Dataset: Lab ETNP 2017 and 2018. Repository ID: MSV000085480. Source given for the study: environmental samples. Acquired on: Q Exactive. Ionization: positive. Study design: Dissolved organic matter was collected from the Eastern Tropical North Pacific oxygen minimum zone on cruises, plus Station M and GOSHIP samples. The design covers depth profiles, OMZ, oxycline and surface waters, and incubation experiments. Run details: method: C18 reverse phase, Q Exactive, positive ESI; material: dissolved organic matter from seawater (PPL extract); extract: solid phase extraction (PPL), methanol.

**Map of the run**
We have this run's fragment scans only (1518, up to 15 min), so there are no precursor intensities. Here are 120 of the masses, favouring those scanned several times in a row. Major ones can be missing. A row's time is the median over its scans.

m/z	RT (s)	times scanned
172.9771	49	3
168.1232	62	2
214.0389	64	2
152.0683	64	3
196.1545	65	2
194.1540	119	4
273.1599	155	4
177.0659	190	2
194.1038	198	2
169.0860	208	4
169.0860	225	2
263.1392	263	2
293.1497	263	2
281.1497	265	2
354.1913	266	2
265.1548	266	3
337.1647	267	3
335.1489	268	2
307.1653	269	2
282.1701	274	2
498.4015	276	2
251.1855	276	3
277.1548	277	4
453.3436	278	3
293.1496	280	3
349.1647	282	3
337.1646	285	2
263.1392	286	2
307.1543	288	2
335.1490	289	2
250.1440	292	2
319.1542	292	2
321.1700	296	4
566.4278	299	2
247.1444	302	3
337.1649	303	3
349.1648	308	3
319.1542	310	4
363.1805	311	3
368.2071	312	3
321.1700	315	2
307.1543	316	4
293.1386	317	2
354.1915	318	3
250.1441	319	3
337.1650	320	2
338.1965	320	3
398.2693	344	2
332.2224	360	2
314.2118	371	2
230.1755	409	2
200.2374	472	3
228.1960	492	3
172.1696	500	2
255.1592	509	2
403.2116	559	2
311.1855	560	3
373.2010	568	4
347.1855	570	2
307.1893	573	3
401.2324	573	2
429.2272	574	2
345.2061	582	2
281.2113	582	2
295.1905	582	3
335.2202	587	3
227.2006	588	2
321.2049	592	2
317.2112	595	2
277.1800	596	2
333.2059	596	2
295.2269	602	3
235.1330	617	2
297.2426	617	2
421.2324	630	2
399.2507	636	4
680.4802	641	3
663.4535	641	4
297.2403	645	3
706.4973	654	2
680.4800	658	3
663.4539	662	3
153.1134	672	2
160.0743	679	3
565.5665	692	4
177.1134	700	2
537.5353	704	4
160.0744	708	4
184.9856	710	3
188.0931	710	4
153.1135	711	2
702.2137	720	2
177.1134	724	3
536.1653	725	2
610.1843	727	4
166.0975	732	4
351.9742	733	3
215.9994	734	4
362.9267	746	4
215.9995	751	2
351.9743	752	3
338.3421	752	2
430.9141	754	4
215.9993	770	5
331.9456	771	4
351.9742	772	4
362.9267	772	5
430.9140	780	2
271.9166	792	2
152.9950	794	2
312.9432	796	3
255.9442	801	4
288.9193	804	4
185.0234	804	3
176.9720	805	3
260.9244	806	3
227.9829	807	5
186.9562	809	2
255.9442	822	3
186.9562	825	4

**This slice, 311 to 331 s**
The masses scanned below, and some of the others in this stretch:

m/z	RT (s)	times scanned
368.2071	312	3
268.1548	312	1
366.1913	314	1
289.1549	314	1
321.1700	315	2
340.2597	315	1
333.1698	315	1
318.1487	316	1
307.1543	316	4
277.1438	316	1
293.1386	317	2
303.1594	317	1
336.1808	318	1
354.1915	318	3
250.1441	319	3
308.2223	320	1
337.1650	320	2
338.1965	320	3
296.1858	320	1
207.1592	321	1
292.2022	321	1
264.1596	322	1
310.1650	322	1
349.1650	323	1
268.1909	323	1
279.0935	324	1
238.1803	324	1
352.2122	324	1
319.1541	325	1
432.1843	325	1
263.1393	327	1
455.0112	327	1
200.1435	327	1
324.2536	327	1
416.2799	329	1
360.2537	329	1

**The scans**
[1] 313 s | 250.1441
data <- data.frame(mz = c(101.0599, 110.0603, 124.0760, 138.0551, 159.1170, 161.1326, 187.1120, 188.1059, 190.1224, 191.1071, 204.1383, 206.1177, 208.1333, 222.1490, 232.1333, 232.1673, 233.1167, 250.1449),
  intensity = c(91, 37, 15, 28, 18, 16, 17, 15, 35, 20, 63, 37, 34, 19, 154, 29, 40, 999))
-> The ion is C14H20NO3+. Confidence 0.98.
Annotated peaks:
250.1449 C14H20NO3+ precursor
233.1167 C14H17O3+ loss of NH3
232.1333 C14H18NO2+ loss of H2O
222.1490 C13H20NO2+ loss of CO
208.1333 C12H18NO2+ loss of C2H2O
206.1177 C12H16NO2+ loss of C2H4O
204.1383 C13H18NO+ loss of CH2O2
191.1071 C12H15O2+ loss of C2H5NO
190.1224 C12H16NO+ loss of C2H4O2
187.1120 C13H15O+ loss of CH5NO2
161.1326 C12H17+ loss of C2H3NO3
159.1170 C12H15+ loss of C2H5NO3
138.0551 C7H8NO2+
124.0760 C7H10NO+
110.0603 C6H8NO+
101.0599 C5H9O2+

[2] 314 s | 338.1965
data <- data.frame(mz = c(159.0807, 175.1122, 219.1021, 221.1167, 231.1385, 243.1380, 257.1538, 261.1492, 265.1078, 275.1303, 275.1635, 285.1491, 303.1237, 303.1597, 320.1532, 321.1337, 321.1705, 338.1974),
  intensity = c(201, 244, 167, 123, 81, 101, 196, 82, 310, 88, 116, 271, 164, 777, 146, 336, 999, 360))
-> C18H28NO5+; most likely C18H24O5 as [M+NH4]+. No structure assigned. Confidence 0.96.
Annotated peaks:
338.1974 C18H28NO5+ precursor
321.1705 C18H25O5+ loss of NH3
303.1597 C18H23O4+ loss of H2O + NH3
285.1491 C18H21O3+ loss of 2 H2O + NH3
275.1635 C17H23O3+ loss of CH5NO2
265.1078 C14H17O5+ loss of C4H11N
261.1492 C16H21O3+ loss of C2H7NO2
257.1538 C17H21O2+
243.1380 C16H19O2+
231.1385 C15H19O2+
221.1167 C13H17O3+
219.1021 C13H15O3+
175.1122 C12H15O+
159.0807 C11H11O+

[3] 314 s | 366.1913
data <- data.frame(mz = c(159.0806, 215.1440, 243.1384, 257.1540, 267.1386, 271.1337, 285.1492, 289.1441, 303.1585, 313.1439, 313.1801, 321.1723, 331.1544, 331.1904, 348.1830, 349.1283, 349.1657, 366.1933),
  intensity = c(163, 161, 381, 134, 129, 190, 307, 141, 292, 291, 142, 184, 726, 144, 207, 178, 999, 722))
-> The ion is C19H28NO6+. Confidence 1.00.
Annotated peaks:
366.1933 C19H28NO6+ precursor
349.1657 C19H25O6+ loss of NH3
331.1544 C19H23O5+ loss of H2O + NH3
313.1439 C19H21O4+ loss of 2 H2O + NH3
303.1585 C18H23O4+ loss of CH5NO2
289.1441 C17H21O4+ loss of C2H7NO2
285.1492 C18H21O3+
271.1337 C17H19O3+
267.1386 C18H19O2+
257.1540 C17H21O2+
243.1384 C16H19O2+
215.1440 C15H19O+
159.0806 C11H11O+

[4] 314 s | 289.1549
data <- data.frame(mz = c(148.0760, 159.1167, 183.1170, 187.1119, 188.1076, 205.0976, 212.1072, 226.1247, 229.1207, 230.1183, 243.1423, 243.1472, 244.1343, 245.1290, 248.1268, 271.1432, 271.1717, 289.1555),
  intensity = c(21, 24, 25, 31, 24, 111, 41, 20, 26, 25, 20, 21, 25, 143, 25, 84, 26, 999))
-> The ion is C16H21N2O3+. Confidence 0.99.
Annotated peaks:
289.1555 C16H21N2O3+ precursor
245.1290 C14H17N2O2+ loss of C2H4O
244.1343 C15H18NO2+ loss of CH3NO
230.1183 C14H16NO2+ loss of C2H5NO
212.1072 C14H14NO+ loss of C2H7NO2
205.0976 C11H13N2O2+ loss of C5H8O
188.1076 C12H14NO+
187.1119 C13H15O+
183.1170 C14H15+
159.1167 C12H15+
148.0760 C9H10NO+

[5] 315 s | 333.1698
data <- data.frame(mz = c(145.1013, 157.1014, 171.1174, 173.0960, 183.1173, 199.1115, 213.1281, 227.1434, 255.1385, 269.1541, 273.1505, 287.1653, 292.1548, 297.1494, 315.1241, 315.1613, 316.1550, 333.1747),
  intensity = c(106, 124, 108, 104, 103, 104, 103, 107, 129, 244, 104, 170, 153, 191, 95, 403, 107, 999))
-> Neutral losses: 2 H2O to 297.1494, CH2O2 to 287.1653, CH2O2 + H2O to 269.1541, C6H10O5 to 171.1174. Small ions: 171.1174 C13H15+, 157.1014 C12H13+, 145.1013 C11H13+.

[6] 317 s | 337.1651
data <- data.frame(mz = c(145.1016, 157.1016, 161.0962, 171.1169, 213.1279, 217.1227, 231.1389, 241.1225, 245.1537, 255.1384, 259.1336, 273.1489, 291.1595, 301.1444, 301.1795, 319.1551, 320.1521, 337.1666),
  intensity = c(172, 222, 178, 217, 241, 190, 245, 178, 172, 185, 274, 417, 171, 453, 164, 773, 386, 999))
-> The ion is C18H25O6+. Confidence 1.00.
Annotated peaks:
337.1666 C18H25O6+ precursor
319.1551 C18H23O5+ loss of H2O
301.1444 C18H21O4+ loss of 2 H2O
291.1595 C17H23O4+ loss of CH2O2
273.1489 C17H21O3+ loss of CH2O2 + H2O
259.1336 C16H19O3+ loss of C2H6O3
255.1384 C17H19O2+
245.1537 C16H21O2+ loss of C2H4O4
241.1225 C16H17O2+
231.1389 C15H19O2+
217.1227 C14H17O2+
213.1279 C15H17O+
171.1169 C13H15+
161.0962 C11H13O+
157.1016 C12H13+
145.1016 C11H13+

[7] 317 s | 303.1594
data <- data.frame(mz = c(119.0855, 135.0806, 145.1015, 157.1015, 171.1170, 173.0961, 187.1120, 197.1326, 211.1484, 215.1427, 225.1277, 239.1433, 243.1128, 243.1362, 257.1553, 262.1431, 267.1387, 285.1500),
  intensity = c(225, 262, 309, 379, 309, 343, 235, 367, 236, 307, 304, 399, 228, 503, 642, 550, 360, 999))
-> Appears at about the same time as scan 2, and the two masses fit one molecule, C18H24O5, as [M+NH4]+ there and [M+H-H2O]+ here. From this scan alone: Neutral losses: H2O to 285.1500, 2 H2O to 267.1387, CH2O2 + H2O to 239.1433, C6H10O4 to 157.1015. Small ions: 171.1170 C13H15+, 157.1015 C12H13+, 145.1015 C11H13+, 135.0806 C9H11O+, 119.0855 C9H11+.

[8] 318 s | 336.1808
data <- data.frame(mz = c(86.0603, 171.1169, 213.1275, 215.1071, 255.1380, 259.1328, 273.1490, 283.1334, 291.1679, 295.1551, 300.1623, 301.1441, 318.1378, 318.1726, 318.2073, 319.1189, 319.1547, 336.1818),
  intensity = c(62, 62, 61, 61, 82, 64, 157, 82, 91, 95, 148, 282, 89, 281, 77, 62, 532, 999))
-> C18H26NO5+; most likely C18H22O5 as [M+NH4]+. No structure assigned. Confidence 0.96.
Annotated peaks:
336.1818 C18H26NO5+ precursor
319.1547 C18H23O5+ loss of NH3
301.1441 C18H21O4+ loss of H2O + NH3
295.1551 C16H23O5+ loss of C2H3N
283.1334 C18H19O3+ loss of 2 H2O + NH3
273.1490 C17H21O3+ loss of CH5NO2
259.1328 C16H19O3+ loss of C2H7NO2
255.1380 C17H19O2+
215.1071 C14H15O2+
213.1275 C15H17O+
171.1169 C13H15+

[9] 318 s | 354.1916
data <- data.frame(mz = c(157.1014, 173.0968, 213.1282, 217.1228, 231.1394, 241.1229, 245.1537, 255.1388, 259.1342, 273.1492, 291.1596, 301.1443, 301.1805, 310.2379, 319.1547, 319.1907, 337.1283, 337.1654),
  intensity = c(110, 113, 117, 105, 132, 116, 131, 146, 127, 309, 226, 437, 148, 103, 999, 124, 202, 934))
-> The ion is C18H28NO6+. Confidence 1.00.
Annotated peaks:
337.1654 C18H25O6+ loss of NH3
319.1547 C18H23O5+ loss of H2O + NH3
301.1443 C18H21O4+ loss of 2 H2O + NH3
291.1596 C17H23O4+ loss of CH5NO2
273.1492 C17H21O3+
259.1342 C16H19O3+
255.1388 C17H19O2+
245.1537 C16H21O2+
241.1229 C16H17O2+
217.1228 C14H17O2+
213.1282 C15H17O+
173.0968 C12H13O+
157.1014 C12H13+

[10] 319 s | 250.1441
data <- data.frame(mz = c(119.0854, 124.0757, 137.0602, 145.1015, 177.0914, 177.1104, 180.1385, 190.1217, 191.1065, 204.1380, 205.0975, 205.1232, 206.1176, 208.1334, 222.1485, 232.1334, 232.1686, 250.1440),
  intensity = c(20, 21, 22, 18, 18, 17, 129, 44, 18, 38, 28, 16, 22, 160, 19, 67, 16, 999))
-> The ion is C14H20NO3+. Confidence 1.00.
Annotated peaks:
250.1440 C14H20NO3+ precursor
232.1334 C14H18NO2+ loss of H2O
222.1485 C13H20NO2+ loss of CO
208.1334 C12H18NO2+ loss of C2H2O
206.1176 C12H16NO2+ loss of C2H4O
205.1232 C13H17O2+ loss of CH3NO
204.1380 C13H18NO+ loss of CH2O2
191.1065 C12H15O2+ loss of C2H5NO
180.1385 C11H18NO+ loss of C3H2O2
177.0914 C11H13O2+ loss of C3H7NO
145.1015 C11H13+
137.0602 C8H9O2+
124.0757 C7H10NO+
119.0854 C9H11+

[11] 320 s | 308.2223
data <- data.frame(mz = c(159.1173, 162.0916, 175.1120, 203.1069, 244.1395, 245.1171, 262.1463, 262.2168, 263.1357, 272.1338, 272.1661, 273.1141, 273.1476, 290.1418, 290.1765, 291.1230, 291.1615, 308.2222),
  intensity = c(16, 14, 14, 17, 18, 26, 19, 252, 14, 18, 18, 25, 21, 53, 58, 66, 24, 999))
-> C18H30NO3+; most likely C18H29NO3 as [M+H]+. No structure assigned. Confidence 0.82.
Ranked candidates for C18H29NO3 [M+H]+:
CCCCCCCCCNC(Cc1ccc(O)cc1)C(=O)O 12%
CCCCCCCC(C)NC(Cc1ccc(O)cc1)C(=O)O 6%
other 82%
Annotated peaks:
308.2222 C18H30NO3+ precursor
262.2168 C17H28NO+ loss of CH2O2
175.1120 C12H15O+
162.0916 C10H12NO+
159.1173 C12H15+

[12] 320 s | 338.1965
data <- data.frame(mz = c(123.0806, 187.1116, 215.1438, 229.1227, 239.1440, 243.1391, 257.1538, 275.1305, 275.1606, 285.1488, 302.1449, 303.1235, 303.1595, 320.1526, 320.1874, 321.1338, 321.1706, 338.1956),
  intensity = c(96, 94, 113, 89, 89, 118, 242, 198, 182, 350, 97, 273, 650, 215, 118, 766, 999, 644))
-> C18H28NO5+; most likely C18H24O5 as [M+NH4]+. No structure assigned. Confidence 0.97.
Annotated peaks:
338.1956 C18H28NO5+ precursor
321.1706 C18H25O5+ loss of NH3
303.1595 C18H23O4+ loss of H2O + NH3
285.1488 C18H21O3+ loss of 2 H2O + NH3
257.1538 C17H21O2+
243.1391 C16H19O2+
239.1440 C17H19O+
229.1227 C15H17O2+
215.1438 C15H19O+
187.1116 C13H15O+
123.0806 C8H11O+

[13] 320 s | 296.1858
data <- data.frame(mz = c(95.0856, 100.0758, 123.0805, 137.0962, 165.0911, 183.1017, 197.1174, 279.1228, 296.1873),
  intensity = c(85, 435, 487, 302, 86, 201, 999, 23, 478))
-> The ion is C16H26NO4+. Confidence 0.98.
Annotated peaks:
296.1873 C16H26NO4+ precursor
197.1174 C11H17O3+ loss of C5H9NO
183.1017 C10H15O3+
165.0911 C10H13O2+
137.0962 C9H13O+
123.0805 C8H11O+
100.0758 C5H10NO+
95.0856 C7H11+

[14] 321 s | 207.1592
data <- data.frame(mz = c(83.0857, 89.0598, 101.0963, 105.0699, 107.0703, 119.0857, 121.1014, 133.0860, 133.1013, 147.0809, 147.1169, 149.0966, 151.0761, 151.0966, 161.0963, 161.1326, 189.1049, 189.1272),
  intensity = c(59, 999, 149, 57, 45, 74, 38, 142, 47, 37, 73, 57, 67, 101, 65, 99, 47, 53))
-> [M+H]+ of C10H22O4; probably Triethylene glycol monobutyl ether, CCCCOCCOCCOCCO or a near isomer. Confidence 0.73. Likely class: Organooxygen compounds.
Ranked candidates for C10H22O4 [M+H]+:
Triethylene glycol monobutyl ether, CCCCOCCOCCOCCO 19%
other 81%
Annotated peaks:
151.0966 C6H15O4+ loss of C4H8
133.0860 C6H13O3+ loss of C4H10O
119.0857 C9H11+
107.0703 C4H11O3+
105.0699 C8H9+
101.0963 C6H13O+
89.0598 C4H9O2+
83.0857 C6H11+

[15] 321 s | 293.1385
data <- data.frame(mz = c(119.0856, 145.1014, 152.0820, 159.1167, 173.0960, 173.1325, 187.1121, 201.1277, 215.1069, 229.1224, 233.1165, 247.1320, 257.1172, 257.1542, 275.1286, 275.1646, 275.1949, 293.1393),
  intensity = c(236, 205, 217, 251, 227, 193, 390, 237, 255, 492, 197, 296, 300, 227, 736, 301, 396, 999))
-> The ion is C16H21O5+. Confidence 1.00.
Annotated peaks:
293.1393 C16H21O5+ precursor
275.1286 C16H19O4+ loss of H2O
257.1172 C16H17O3+ loss of 2 H2O
233.1165 C14H17O3+ loss of C2H4O2
229.1224 C15H17O2+ loss of CH2O2 + H2O
215.1069 C14H15O2+ loss of C2H6O3
201.1277 C14H17O+ loss of C2H4O4
187.1121 C13H15O+
173.1325 C13H17+
173.0960 C12H13O+
159.1167 C12H15+
145.1014 C11H13+
119.0856 C9H11+

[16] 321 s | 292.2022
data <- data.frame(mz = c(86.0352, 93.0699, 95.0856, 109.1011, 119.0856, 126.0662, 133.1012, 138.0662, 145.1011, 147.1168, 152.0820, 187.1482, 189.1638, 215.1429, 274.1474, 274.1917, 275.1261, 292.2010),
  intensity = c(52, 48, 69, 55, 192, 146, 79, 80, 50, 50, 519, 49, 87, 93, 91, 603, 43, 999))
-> The ion is C16H26N3O2+. Confidence 0.99.
Annotated peaks:
292.2010 C16H26N3O2+ precursor
274.1917 C16H24N3O+ loss of H2O
215.1429 C15H19O+ loss of CH7N3O
189.1638 C14H21+
187.1482 C14H19+
152.0820 C7H10N3O+
147.1168 C11H15+
145.1011 C11H13+
138.0662 C6H8N3O+
133.1012 C10H13+
126.0662 C5H8N3O+
119.0856 C9H11+
109.1011 C8H13+
95.0856 C7H11+
93.0699 C7H9+

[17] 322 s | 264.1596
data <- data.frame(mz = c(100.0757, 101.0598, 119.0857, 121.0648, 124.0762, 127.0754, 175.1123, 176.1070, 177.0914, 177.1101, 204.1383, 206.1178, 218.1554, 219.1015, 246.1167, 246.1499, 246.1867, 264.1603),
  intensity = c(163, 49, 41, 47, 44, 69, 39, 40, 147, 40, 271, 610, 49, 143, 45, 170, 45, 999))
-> The ion is C15H22NO3+. Confidence 0.99.
Annotated peaks:
264.1603 C15H22NO3+ precursor
246.1499 C15H20NO2+ loss of H2O
219.1015 C13H15O3+ loss of C2H7N
206.1178 C12H16NO2+ loss of C3H6O
204.1383 C13H18NO+ loss of C2H4O2
177.0914 C11H13O2+ loss of C4H9NO
176.1070 C11H14NO+ loss of C4H8O2
175.1123 C12H15O+ loss of C3H7NO2
127.0754 C7H11O2+
124.0762 C7H10NO+
121.0648 C8H9O+
119.0857 C9H11+
101.0598 C5H9O2+
100.0757 C5H10NO+

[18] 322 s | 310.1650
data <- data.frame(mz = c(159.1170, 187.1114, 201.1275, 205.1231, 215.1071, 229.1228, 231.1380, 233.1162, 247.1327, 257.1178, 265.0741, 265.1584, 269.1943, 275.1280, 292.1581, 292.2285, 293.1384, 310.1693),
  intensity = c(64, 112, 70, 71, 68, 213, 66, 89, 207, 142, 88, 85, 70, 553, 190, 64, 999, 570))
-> The ion is C16H24NO5+. Confidence 1.00.
Annotated peaks:
293.1384 C16H21O5+ loss of NH3
275.1280 C16H19O4+ loss of H2O + NH3
257.1178 C16H17O3+ loss of 2 H2O + NH3
247.1327 C15H19O3+ loss of CH5NO2
231.1380 C15H19O2+ loss of CH5NO3
229.1228 C15H17O2+
215.1071 C14H15O2+
205.1231 C13H17O2+
201.1275 C14H17O+
187.1114 C13H15O+
159.1170 C12H15+

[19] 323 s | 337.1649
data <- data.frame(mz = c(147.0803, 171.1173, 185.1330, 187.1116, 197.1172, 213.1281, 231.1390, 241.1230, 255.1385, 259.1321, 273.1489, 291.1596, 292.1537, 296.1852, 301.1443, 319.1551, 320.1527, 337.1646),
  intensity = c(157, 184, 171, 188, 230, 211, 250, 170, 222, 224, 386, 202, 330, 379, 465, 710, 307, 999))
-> The ion is C18H25O6+. Confidence 1.00.
Annotated peaks:
337.1646 C18H25O6+ precursor
319.1551 C18H23O5+ loss of H2O
301.1443 C18H21O4+ loss of 2 H2O
291.1596 C17H23O4+ loss of CH2O2
273.1489 C17H21O3+ loss of CH2O2 + H2O
259.1321 C16H19O3+ loss of C2H6O3
255.1385 C17H19O2+
241.1230 C16H17O2+
231.1390 C15H19O2+
213.1281 C15H17O+
197.1172 C11H17O3+
187.1116 C13H15O+
185.1330 C14H17+
171.1173 C13H15+
147.0803 C10H11O+

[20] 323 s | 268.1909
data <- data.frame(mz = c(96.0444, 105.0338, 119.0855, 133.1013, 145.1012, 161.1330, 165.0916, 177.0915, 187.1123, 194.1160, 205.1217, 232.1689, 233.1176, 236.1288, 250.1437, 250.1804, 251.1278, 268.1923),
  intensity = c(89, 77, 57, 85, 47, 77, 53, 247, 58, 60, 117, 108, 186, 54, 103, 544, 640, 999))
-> C15H26NO3+; most likely C15H25NO3 as [M+H]+. No structure assigned.

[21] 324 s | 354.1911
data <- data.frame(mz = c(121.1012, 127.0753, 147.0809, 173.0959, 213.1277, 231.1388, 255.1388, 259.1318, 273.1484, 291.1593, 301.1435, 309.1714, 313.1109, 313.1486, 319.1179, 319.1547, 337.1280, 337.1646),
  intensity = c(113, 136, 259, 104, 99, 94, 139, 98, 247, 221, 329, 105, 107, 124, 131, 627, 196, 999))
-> C18H28NO6+; most likely C18H24O6 as [M+NH4]+. No structure assigned. Confidence 0.95.
Annotated peaks:
337.1646 C18H25O6+ loss of NH3
319.1547 C18H23O5+ loss of H2O + NH3
301.1435 C18H21O4+ loss of 2 H2O + NH3
291.1593 C17H23O4+ loss of CH5NO2
273.1484 C17H21O3+
255.1388 C17H19O2+
231.1388 C15H19O2+
213.1277 C15H17O+
173.0959 C12H13O+
147.0809 C10H11O+
127.0753 C7H11O2+
121.1012 C9H13+

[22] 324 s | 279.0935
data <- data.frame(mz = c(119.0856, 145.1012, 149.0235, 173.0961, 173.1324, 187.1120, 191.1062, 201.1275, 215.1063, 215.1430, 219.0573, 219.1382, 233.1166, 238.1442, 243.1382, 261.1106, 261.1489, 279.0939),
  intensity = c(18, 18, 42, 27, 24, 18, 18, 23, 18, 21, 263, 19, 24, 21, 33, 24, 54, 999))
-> The ion is C18H16OP+. This scan alone may not settle the call.

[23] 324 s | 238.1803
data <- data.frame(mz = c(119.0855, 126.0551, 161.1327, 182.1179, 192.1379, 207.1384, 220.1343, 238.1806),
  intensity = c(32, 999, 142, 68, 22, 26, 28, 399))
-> The ion is C14H24NO2+. Confidence 0.99.
Annotated peaks:
238.1806 C14H24NO2+ precursor
182.1179 C10H16NO2+ loss of C4H8
161.1327 C12H17+ loss of C2H7NO2
126.0551 C6H8NO2+

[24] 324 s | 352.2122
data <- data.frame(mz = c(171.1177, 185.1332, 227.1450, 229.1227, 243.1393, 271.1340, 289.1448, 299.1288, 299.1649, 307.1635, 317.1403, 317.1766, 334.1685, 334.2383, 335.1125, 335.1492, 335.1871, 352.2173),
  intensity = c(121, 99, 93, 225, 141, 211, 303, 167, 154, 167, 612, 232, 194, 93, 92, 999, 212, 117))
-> The ion is C19H30NO5+. This ion alone may not settle the call.

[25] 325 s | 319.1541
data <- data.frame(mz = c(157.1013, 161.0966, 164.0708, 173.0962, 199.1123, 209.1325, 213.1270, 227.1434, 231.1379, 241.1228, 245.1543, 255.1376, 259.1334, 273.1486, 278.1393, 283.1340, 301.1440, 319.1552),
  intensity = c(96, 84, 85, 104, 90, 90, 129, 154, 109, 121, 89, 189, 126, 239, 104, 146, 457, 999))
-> The ion is C18H23O5+. May be an in-source fragment. Confidence 1.00.
Annotated peaks:
319.1552 C18H23O5+ precursor
301.1440 C18H21O4+ loss of H2O
283.1340 C18H19O3+ loss of 2 H2O
273.1486 C17H21O3+ loss of CH2O2
259.1334 C16H19O3+ loss of C2H4O2
255.1376 C17H19O2+ loss of CH2O2 + H2O
245.1543 C16H21O2+ loss of C2H2O3
241.1228 C16H17O2+ loss of C2H6O3
231.1379 C15H19O2+ loss of C3H4O3
227.1434 C16H19O+ loss of C2H4O4
213.1270 C15H17O+
209.1325 C16H17+
199.1123 C14H15O+
173.0962 C12H13O+
161.0966 C11H13O+
157.1013 C12H13+

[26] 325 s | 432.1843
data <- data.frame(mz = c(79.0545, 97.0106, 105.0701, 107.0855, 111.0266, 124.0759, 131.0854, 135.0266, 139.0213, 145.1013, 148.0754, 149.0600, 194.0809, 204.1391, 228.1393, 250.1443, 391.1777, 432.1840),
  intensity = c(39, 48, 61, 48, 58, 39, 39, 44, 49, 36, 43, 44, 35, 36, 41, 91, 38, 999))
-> Candidate ion formulas, none certain: C23H30NO5S+, score 0.90. If right, neutral C23H29NO5S, [M+H]+. Under C23H30NO5S+: assigned ions: 250.1443 C14H20NO3+, 228.1393 C15H18NO+, 204.1391 C13H18NO+, 194.0809 C10H12NO3+, 149.0600 C9H9O2+, 148.0754 C9H10NO+, 145.1013 C11H13+, 139.0213 C7H7OS+, 135.0266 C8H7S+, 131.0854 C10H11+, 124.0759 C7H10NO+, 111.0266 C6H7S+, 107.0855 C8H11+, 105.0701 C8H9+, 97.0106 C5H5S+, 79.0545 C6H7+.

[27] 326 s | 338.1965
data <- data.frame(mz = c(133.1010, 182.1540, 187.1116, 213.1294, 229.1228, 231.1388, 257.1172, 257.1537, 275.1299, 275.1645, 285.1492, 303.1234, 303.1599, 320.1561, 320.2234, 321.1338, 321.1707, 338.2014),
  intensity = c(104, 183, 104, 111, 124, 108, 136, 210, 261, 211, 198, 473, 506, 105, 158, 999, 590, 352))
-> C18H28NO5+; most likely C18H24O5 as [M+NH4]+. No structure assigned. Confidence 0.92.
Annotated peaks:
321.1707 C18H25O5+ loss of NH3
303.1599 C18H23O4+ loss of H2O + NH3
285.1492 C18H21O3+ loss of 2 H2O + NH3
275.1645 C17H23O3+ loss of CH5NO2
257.1537 C17H21O2+
257.1172 C16H17O3+
231.1388 C15H19O2+
229.1228 C15H17O2+
187.1116 C13H15O+
182.1540 C11H20NO+
133.1010 C10H13+

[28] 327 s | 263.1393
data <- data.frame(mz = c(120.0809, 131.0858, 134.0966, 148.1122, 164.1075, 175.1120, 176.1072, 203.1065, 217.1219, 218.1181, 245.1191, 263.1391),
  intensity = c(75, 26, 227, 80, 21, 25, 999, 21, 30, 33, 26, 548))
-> The ion is C14H19N2O3+. Confidence 0.99.
Annotated peaks:
263.1391 C14H19N2O3+ precursor
176.1072 C11H14NO+ loss of C3H5NO2
148.1122 C10H14N+
134.0966 C9H12N+
120.0809 C8H10N+

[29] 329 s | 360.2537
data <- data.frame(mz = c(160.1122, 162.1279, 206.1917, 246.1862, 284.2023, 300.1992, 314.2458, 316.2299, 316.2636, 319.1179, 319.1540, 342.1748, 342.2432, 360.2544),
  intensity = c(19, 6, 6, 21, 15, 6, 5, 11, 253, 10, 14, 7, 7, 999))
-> The ion is C22H34NO3+. Confidence 0.96.
Annotated peaks:
360.2544 C22H34NO3+ precursor
316.2636 C21H34NO+ loss of CO2
284.2023 C19H26NO+ loss of C3H8O2
246.1862 C16H24NO+
160.1122 C11H14N+

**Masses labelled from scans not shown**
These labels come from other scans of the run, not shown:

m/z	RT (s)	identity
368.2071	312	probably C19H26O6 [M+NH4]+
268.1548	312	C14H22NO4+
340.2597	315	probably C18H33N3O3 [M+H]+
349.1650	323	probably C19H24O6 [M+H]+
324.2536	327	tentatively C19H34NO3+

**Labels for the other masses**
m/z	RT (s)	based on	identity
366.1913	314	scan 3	C19H28NO6+
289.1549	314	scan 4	C16H21N2O3+
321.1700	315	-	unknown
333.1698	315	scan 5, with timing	probably [M+H-H2O]+ of the molecule that gives 368.2071 (C19H26O6)
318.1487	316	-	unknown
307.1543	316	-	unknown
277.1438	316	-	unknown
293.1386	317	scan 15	C16H21O5+
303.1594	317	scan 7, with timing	probably [M+H-H2O]+ of the molecule that gives 338.1965 (C18H24O5)
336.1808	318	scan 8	probably C18H22O5 [M+NH4]+
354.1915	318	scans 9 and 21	probably C18H24O6 [M+NH4]+
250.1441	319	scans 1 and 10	C14H20NO3+
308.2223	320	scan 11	probably C18H29NO3 [M+H]+
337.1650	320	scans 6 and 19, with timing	probably [M+H]+ of the molecule that gives 354.1915 (C18H24O6)
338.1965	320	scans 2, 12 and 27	probably C18H24O5 [M+NH4]+
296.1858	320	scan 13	C16H26NO4+
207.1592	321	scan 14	likely Triethylene glycol monobutyl ether or an isomer, C10H22O4 [M+H]+, usually a lab contaminant
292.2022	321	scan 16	C16H26N3O2+
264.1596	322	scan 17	C15H22NO3+
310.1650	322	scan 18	C16H24NO5+
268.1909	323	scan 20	probably C15H25NO3 [M+H]+
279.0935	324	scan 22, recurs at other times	probably C18H16OP+ (perhaps background, or a peak's tail)
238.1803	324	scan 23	C14H24NO2+
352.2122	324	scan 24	probably C19H30NO5+
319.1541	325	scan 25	C18H23O5+
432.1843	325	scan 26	unknown
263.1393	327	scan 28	C14H19N2O3+
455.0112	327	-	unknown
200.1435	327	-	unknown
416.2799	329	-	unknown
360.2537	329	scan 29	C22H34NO3+

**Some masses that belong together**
- At 312 s, 2 masses probably come from one molecule, C19H26O6: 368.2071 [M+NH4]+ and 333.1698 [M+H-H2O]+.
- At 318 s, 2 masses probably come from one molecule, C18H24O6: 354.1915 [M+NH4]+ and 337.1650 [M+H]+.
- At 320 s, 2 masses probably come from one molecule, C18H24O5: 338.1965 [M+NH4]+ and 303.1594 [M+H-H2O]+.